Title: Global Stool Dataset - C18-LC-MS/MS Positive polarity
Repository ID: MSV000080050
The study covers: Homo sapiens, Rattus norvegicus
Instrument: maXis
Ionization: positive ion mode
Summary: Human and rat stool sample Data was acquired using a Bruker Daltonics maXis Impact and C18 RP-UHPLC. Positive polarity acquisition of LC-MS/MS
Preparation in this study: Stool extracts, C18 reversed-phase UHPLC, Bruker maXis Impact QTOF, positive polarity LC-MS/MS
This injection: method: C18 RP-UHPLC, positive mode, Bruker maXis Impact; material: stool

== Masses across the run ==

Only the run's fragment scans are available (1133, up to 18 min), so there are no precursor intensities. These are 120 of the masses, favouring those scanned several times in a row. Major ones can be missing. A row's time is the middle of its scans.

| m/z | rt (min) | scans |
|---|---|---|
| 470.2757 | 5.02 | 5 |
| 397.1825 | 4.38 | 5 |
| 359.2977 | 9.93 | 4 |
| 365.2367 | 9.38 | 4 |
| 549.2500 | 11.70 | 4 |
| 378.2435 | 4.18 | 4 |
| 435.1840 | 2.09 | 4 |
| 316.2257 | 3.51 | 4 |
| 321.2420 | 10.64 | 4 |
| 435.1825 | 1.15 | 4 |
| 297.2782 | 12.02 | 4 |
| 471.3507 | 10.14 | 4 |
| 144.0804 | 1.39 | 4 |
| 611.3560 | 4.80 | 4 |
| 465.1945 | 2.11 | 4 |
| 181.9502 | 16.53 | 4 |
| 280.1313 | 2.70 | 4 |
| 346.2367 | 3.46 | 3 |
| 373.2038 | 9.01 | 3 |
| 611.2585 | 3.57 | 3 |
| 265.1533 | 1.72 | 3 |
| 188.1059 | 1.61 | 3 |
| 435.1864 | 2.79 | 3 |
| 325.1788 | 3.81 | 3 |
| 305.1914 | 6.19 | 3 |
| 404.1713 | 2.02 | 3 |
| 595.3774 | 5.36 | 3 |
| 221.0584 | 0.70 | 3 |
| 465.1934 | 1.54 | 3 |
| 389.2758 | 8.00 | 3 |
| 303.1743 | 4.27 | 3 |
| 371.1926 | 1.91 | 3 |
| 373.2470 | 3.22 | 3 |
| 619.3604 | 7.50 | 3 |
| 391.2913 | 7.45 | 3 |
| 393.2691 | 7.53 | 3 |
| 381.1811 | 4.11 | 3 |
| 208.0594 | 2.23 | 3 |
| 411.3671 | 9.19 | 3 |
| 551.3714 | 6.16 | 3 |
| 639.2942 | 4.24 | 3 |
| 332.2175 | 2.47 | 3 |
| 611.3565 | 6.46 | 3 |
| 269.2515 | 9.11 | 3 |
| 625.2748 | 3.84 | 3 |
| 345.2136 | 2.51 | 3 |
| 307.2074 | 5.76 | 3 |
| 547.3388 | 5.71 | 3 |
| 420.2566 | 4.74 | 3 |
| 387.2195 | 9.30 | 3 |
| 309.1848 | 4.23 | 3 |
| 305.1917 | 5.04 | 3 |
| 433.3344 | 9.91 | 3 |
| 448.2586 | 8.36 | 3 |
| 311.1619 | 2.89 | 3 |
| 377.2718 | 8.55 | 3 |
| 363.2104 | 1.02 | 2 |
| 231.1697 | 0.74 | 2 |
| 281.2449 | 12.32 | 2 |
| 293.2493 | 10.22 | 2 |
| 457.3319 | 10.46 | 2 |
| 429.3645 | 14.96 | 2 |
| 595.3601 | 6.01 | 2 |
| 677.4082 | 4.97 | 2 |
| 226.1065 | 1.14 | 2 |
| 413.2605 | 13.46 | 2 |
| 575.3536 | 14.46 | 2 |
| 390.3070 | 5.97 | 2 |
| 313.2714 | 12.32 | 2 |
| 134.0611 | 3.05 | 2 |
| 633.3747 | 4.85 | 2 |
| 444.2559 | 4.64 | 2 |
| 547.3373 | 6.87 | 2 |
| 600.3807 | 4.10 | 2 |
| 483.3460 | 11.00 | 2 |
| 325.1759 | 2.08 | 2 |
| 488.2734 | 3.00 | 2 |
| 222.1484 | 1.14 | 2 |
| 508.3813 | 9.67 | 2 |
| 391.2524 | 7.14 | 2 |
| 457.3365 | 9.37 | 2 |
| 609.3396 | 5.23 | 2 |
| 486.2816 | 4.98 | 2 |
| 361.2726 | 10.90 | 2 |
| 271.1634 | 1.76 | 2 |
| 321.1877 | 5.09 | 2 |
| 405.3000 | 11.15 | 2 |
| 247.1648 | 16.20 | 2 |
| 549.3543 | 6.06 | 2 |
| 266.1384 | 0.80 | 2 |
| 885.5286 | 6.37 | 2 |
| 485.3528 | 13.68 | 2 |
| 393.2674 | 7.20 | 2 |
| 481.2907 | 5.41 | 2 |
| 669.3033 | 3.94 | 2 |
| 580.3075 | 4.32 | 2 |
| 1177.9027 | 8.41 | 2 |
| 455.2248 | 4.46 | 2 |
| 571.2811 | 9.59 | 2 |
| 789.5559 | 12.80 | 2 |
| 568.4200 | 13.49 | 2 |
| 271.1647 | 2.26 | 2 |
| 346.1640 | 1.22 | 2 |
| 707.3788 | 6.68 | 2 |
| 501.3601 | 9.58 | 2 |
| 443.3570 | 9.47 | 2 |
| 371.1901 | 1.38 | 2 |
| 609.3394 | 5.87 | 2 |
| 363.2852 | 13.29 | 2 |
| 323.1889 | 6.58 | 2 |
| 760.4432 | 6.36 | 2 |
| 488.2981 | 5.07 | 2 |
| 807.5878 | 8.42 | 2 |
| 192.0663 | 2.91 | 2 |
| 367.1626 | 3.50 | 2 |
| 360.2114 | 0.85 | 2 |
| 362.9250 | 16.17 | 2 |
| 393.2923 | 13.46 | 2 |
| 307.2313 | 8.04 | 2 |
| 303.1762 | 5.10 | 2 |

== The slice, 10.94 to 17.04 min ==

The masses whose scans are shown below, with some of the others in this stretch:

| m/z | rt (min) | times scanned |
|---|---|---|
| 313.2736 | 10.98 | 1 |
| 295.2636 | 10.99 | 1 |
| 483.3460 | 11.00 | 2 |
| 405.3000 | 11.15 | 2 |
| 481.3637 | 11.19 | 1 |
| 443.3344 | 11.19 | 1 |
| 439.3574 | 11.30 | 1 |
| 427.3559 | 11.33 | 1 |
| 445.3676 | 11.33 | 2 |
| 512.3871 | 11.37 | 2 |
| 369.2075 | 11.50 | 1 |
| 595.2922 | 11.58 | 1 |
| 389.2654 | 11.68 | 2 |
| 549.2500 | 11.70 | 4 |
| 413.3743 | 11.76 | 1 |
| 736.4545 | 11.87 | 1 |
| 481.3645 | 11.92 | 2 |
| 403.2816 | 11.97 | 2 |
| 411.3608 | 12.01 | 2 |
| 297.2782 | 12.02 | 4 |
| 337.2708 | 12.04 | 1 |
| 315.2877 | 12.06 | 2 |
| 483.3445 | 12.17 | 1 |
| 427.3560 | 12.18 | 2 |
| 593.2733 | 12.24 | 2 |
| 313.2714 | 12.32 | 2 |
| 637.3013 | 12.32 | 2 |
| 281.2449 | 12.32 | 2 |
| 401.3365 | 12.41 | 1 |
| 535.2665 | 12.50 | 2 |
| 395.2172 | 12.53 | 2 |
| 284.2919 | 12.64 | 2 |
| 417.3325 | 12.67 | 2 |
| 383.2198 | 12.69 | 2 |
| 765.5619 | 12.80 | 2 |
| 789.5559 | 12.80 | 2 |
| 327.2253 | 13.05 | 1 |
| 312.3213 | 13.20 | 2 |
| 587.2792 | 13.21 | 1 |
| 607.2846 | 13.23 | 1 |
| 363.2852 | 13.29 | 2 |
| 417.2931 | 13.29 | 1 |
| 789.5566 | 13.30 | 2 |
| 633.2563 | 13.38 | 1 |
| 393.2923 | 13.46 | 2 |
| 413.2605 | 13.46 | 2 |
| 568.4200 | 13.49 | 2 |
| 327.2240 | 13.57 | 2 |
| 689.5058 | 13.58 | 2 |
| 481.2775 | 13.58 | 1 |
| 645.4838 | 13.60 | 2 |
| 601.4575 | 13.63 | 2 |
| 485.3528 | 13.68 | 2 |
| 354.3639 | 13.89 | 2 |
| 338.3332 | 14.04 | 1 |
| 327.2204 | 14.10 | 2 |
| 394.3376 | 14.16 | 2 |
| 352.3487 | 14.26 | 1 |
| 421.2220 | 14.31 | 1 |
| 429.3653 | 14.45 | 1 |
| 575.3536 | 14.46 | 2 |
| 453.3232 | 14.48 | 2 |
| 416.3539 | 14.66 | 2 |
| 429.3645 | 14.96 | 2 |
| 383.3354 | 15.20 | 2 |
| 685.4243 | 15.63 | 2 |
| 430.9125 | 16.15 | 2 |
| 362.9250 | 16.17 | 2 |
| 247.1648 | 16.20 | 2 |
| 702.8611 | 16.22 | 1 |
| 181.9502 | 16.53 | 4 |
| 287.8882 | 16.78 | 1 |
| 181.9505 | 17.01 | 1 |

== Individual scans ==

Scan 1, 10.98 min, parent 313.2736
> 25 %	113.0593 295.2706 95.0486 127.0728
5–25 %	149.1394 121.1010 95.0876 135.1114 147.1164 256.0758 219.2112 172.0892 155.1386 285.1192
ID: Best ion formula, uncertain: C19H37O3+. Much of the strong signal is not assigned to this ion.

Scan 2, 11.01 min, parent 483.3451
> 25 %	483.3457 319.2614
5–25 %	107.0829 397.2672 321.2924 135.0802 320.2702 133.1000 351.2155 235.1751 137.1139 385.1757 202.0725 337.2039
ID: Precursor loses C6H10O5 to 321.2924. Formula: undetermined. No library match.

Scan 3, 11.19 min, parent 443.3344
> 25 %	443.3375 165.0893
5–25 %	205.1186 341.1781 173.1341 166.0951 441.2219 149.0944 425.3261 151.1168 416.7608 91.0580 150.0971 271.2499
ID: Formula: undetermined. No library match.

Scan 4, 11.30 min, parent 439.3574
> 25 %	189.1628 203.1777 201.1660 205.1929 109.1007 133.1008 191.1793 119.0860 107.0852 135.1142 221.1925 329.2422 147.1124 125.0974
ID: The ion is C30H47O2+. Much of the strong signal is not assigned to this ion.

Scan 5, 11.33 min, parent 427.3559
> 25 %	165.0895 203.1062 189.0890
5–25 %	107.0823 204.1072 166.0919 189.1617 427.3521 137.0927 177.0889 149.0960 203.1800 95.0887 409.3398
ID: Best ion formula, uncertain: C29H47O2+. Estimated probability 0.88.
Fragment ions: 427.3521 C29H47O2+ (precursor); 203.1800 C15H23+; 203.1062 C13H15O2+; 189.1617 C14H21+; 189.0890 C12H13O2+; 165.0895 C10H13O2+; 149.0960 C10H13O+

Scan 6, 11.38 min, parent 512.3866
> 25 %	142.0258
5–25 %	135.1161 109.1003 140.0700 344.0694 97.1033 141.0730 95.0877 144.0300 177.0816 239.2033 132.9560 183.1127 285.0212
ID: Best ion formula, uncertain: C29H55NO4P+. A better scan would help confirm this.

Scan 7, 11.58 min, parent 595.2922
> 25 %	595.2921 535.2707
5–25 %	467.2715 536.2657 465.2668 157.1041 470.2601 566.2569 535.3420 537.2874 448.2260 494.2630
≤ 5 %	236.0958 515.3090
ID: Precursor loses C2H4O2 to 535.2707. Formula: undetermined. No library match.

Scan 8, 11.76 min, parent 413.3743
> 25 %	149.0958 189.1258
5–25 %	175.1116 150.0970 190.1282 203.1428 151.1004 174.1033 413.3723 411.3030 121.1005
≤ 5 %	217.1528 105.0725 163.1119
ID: Best ion formula, uncertain: C29H49O+. A better scan would help confirm this. Estimated probability 0.72.
Fragment ions: 413.3723 C29H49O+ (precursor); 203.1428 C14H19O+; 189.1258 C13H17O+; 175.1116 C12H15O+; 163.1119 C11H15O+; 149.0958 C10H13O+; 121.1005 C9H13+

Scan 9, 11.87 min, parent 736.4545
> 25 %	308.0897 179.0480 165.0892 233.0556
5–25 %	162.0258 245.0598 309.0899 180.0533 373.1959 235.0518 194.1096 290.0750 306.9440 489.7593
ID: Best ion formula, uncertain: C39H66N3O8S+. A better scan would help confirm this. Estimated probability 0.69.
Fragment ions: 233.0556 C11H9N2O4+

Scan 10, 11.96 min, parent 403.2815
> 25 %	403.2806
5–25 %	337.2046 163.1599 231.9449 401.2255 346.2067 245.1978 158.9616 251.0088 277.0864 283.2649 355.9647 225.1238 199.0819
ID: Best ion formula, uncertain: C25H39O4+. A better scan would help confirm this. Much of the strong signal is not assigned to this ion.

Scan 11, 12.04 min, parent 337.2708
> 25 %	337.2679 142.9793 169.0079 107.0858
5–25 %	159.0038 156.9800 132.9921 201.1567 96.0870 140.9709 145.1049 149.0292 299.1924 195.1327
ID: The ion is C19H38NaO3+. This ion alone may not settle the call. Much of the strong signal is not assigned to this ion.

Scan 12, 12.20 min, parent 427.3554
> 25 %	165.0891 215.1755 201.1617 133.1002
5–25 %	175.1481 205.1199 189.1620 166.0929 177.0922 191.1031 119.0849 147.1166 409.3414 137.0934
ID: The ion is C29H47O2+. A better scan would help confirm this. Much of the strong signal is not assigned to this ion.

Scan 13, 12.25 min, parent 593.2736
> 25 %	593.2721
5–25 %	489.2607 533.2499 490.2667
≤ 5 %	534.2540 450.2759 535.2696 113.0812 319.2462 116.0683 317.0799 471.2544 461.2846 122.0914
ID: Best ion formula, uncertain: C32H42NaO9+. A better scan would help confirm this. Estimated probability 0.77.
Fragment ions: 593.2721 C32H42NaO9+ (precursor); 533.2499 C30H38NaO7+; 319.2462 C17H35O5+

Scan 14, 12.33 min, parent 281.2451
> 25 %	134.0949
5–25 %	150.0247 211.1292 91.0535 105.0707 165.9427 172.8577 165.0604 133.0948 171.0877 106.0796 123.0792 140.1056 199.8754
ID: Formula: undetermined. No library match.

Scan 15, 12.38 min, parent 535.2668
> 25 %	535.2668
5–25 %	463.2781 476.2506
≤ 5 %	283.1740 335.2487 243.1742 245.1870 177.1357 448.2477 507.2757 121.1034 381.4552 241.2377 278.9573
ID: Best ion formula, uncertain: C30H40NaO7+.

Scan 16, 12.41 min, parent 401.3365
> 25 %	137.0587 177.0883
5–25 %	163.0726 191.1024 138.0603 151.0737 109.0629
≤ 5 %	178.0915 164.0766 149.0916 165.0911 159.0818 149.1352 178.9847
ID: Formula candidates: C22H45N2O4+, score 0.15. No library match.

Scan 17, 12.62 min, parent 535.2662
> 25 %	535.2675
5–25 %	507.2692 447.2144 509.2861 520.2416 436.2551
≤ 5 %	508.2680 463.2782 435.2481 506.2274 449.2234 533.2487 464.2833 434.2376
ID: Precursor loses CO to 507.2692. Formula: undetermined. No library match.

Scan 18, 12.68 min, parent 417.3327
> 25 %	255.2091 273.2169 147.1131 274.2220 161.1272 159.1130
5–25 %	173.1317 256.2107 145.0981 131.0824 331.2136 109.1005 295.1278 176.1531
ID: The ion is C27H45O3+. A better scan would help confirm this. Much of the strong signal is not assigned to this ion.

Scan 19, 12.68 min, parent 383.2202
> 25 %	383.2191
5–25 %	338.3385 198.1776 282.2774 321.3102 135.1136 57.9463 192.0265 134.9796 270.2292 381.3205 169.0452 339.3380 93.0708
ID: Best ion formula, uncertain: C22H32NaO4+. This ion alone may not settle the call. Much of the strong signal is not assigned to this ion.

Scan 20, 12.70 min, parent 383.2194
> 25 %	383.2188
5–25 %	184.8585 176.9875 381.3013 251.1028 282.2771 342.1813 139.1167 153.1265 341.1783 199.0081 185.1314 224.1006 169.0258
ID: Best ion formula, uncertain: C22H32NaO4+.

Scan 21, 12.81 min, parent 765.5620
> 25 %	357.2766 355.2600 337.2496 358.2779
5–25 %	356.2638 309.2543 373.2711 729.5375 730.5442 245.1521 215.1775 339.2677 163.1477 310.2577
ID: Likely formula C48H76O7 ([M+H]+, ion C48H77O7+). Estimated probability 0.77.
Fragment ions: 729.5375 C48H73O5+; 373.2711 C24H37O3+; 357.2766 C24H37O2+; 355.2600 C24H35O2+; 339.2677 C24H35O+; 337.2496 C24H33O+; 309.2543 C23H33+; 245.1521 C16H21O2+; 215.1775 C16H23+; 163.1477 C12H19+
Structure candidates for C48H76O7 [M+H]+, most likely first: CC(CCC(=O)OC1CCC2(C)C(CCC3C2CC(O)C2(C)C(C(C)CCC(=O)O)CCC32)C1)C1CCC2C3CCC4CC(O)CCC4(C)C3CC(=O)C12C: 15%; CC(CCC(=O)OC1CCC2(C)C(C1)CC(O)C1C2CCC2(C)C(C(C)CCC(=O)O)CCC12)C1CCC2C3C(=O)CC4CC(O)CCC4(C)C3CCC12C: 8%; not listed: 77%

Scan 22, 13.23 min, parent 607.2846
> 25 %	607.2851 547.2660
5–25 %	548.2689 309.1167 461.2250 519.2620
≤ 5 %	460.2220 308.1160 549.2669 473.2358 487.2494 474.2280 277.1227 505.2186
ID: Precursor loses C2H4O2 to 547.2660, C6H10O4 to 461.2250. Formula: undetermined. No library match.

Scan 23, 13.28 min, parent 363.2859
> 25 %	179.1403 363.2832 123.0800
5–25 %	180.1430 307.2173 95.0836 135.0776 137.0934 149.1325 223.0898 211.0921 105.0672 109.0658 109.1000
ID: Small ions: 149.1325 C11H17+, 109.0658 C7H9O+. Formula: undetermined. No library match.

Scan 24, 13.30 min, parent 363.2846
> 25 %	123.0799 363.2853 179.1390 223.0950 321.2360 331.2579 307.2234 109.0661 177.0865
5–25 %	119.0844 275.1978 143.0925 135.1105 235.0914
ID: Precursor loses CH4O to 331.2579, C3H6 to 321.2360, C4H8 to 307.2234. Formula: undetermined. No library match.

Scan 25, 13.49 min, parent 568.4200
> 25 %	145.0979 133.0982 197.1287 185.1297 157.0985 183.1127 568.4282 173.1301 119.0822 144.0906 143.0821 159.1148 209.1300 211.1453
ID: Formula: undetermined. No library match.

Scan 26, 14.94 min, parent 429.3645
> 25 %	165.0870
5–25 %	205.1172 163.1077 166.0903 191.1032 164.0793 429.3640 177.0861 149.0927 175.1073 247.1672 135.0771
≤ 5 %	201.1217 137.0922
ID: Formula candidates: C24H49N2O4+, score 0.25. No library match.

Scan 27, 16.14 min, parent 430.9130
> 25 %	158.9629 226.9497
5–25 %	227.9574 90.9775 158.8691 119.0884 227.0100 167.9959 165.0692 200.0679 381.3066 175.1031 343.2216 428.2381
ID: Likely salt cluster ion. A better scan would help confirm this. Estimated probability 0.74.

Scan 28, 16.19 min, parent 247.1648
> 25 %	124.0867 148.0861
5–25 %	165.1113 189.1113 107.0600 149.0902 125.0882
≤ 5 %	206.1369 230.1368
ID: Best ion formula, uncertain: C12H19N6+. A better scan would help confirm this. Estimated probability 0.79.
Fragment ions: 148.0861 C8H10N3+; 124.0867 C6H10N3+; 107.0600 C6H7N2+

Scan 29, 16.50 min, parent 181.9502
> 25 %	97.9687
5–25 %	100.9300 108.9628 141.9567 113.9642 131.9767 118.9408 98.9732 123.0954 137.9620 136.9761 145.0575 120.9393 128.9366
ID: Likely inorganic or metal-containing ion. A better scan would help confirm this. Estimated probability 0.78.

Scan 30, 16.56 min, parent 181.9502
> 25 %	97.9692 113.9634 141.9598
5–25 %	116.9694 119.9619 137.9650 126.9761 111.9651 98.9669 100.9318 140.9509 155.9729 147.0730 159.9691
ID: Likely inorganic or metal-containing ion. A better scan would help confirm this. Estimated probability 0.78.

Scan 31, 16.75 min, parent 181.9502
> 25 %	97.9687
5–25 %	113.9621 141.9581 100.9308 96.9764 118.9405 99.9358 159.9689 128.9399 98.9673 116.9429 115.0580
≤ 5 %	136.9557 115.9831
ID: Likely inorganic or metal-containing ion. Estimated probability 0.80.

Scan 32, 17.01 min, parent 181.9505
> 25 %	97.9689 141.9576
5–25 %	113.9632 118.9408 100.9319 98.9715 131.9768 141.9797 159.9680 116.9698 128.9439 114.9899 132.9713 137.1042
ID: Likely inorganic or metal-containing ion. Estimated probability 0.80.

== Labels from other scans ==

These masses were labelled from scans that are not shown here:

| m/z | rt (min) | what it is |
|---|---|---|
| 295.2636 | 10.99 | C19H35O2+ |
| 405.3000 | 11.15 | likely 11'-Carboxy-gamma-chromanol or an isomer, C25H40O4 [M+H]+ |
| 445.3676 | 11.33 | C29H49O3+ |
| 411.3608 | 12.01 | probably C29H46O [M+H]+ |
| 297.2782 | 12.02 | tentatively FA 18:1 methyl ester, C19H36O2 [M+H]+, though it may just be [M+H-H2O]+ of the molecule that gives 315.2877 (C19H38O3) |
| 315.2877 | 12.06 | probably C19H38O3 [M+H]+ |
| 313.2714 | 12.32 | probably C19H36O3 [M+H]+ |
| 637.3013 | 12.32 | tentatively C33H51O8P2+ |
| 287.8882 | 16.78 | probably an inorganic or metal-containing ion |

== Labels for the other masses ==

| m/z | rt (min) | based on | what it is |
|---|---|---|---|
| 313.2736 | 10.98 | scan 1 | tentatively C19H37O3+ (the spectrum may be mixed) |
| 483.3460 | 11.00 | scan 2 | unknown |
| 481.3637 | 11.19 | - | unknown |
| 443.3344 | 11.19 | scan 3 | unknown |
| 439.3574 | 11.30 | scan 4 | probably C30H47O2+ (the spectrum may be mixed) |
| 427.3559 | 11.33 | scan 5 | tentatively C29H47O2+ |
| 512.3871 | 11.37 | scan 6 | tentatively C29H55NO4P+ |
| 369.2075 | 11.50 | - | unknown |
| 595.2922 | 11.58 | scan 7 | unknown |
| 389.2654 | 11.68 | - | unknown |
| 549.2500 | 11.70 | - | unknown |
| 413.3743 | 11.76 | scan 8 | tentatively C29H49O+ |
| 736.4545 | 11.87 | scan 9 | tentatively C39H66N3O8S+ |
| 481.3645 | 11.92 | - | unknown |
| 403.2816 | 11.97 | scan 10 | tentatively C25H39O4+ (the spectrum may be mixed) |
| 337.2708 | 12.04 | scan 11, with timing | probably [M+Na]+ of the molecule that gives 315.2877 (C19H38O3) |
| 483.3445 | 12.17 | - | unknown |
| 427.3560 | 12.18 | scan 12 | probably C29H47O2+ (the spectrum may be mixed) |
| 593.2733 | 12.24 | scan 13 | tentatively C32H42NaO9+ |
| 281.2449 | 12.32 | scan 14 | unknown |
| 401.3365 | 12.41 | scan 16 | unknown |
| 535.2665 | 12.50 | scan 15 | tentatively C30H40NaO7+ |
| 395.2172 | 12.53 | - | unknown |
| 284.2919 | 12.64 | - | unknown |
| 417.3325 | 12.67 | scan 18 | probably C27H45O3+ (the spectrum may be mixed) |
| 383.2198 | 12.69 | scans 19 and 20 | tentatively C22H32NaO4+ (the spectrum may be mixed) |
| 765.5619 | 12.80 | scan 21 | probably C48H76O7 [M+H]+ |
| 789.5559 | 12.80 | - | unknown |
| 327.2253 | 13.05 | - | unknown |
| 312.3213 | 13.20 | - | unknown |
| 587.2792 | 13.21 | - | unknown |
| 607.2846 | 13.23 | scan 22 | unknown |
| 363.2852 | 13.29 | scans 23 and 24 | unknown |
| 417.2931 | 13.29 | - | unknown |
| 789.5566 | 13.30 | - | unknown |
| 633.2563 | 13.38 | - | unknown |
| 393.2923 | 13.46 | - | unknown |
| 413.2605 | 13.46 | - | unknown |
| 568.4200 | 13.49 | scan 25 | unknown |
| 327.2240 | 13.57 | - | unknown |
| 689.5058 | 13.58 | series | probably an ethoxylated polymer, in a series 44.026 Da apart in neutral mass |
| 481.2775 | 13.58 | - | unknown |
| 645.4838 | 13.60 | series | probably an ethoxylated polymer, in a series 44.026 Da apart in neutral mass |
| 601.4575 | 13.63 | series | probably an ethoxylated polymer, in a series 44.026 Da apart in neutral mass |
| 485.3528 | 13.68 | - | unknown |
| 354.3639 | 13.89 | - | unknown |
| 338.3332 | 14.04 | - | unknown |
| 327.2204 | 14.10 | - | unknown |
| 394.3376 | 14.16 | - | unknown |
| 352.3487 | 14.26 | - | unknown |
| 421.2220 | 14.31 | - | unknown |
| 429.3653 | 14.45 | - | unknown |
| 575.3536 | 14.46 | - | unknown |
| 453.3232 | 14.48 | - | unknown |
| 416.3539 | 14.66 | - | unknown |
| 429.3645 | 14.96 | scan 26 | unknown |
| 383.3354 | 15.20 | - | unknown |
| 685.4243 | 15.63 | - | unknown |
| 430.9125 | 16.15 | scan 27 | probably a salt cluster ion |
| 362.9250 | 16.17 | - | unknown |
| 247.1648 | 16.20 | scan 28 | tentatively C12H19N6+ |
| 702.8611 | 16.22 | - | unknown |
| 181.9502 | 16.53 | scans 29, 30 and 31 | probably an inorganic or metal-containing ion |
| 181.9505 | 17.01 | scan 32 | probably an inorganic or metal-containing ion |

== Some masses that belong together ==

- At 12.06 min, 2 masses probably come from one molecule, C19H38O3: 315.2877 [M+H]+ and 337.2708 [M+Na]+.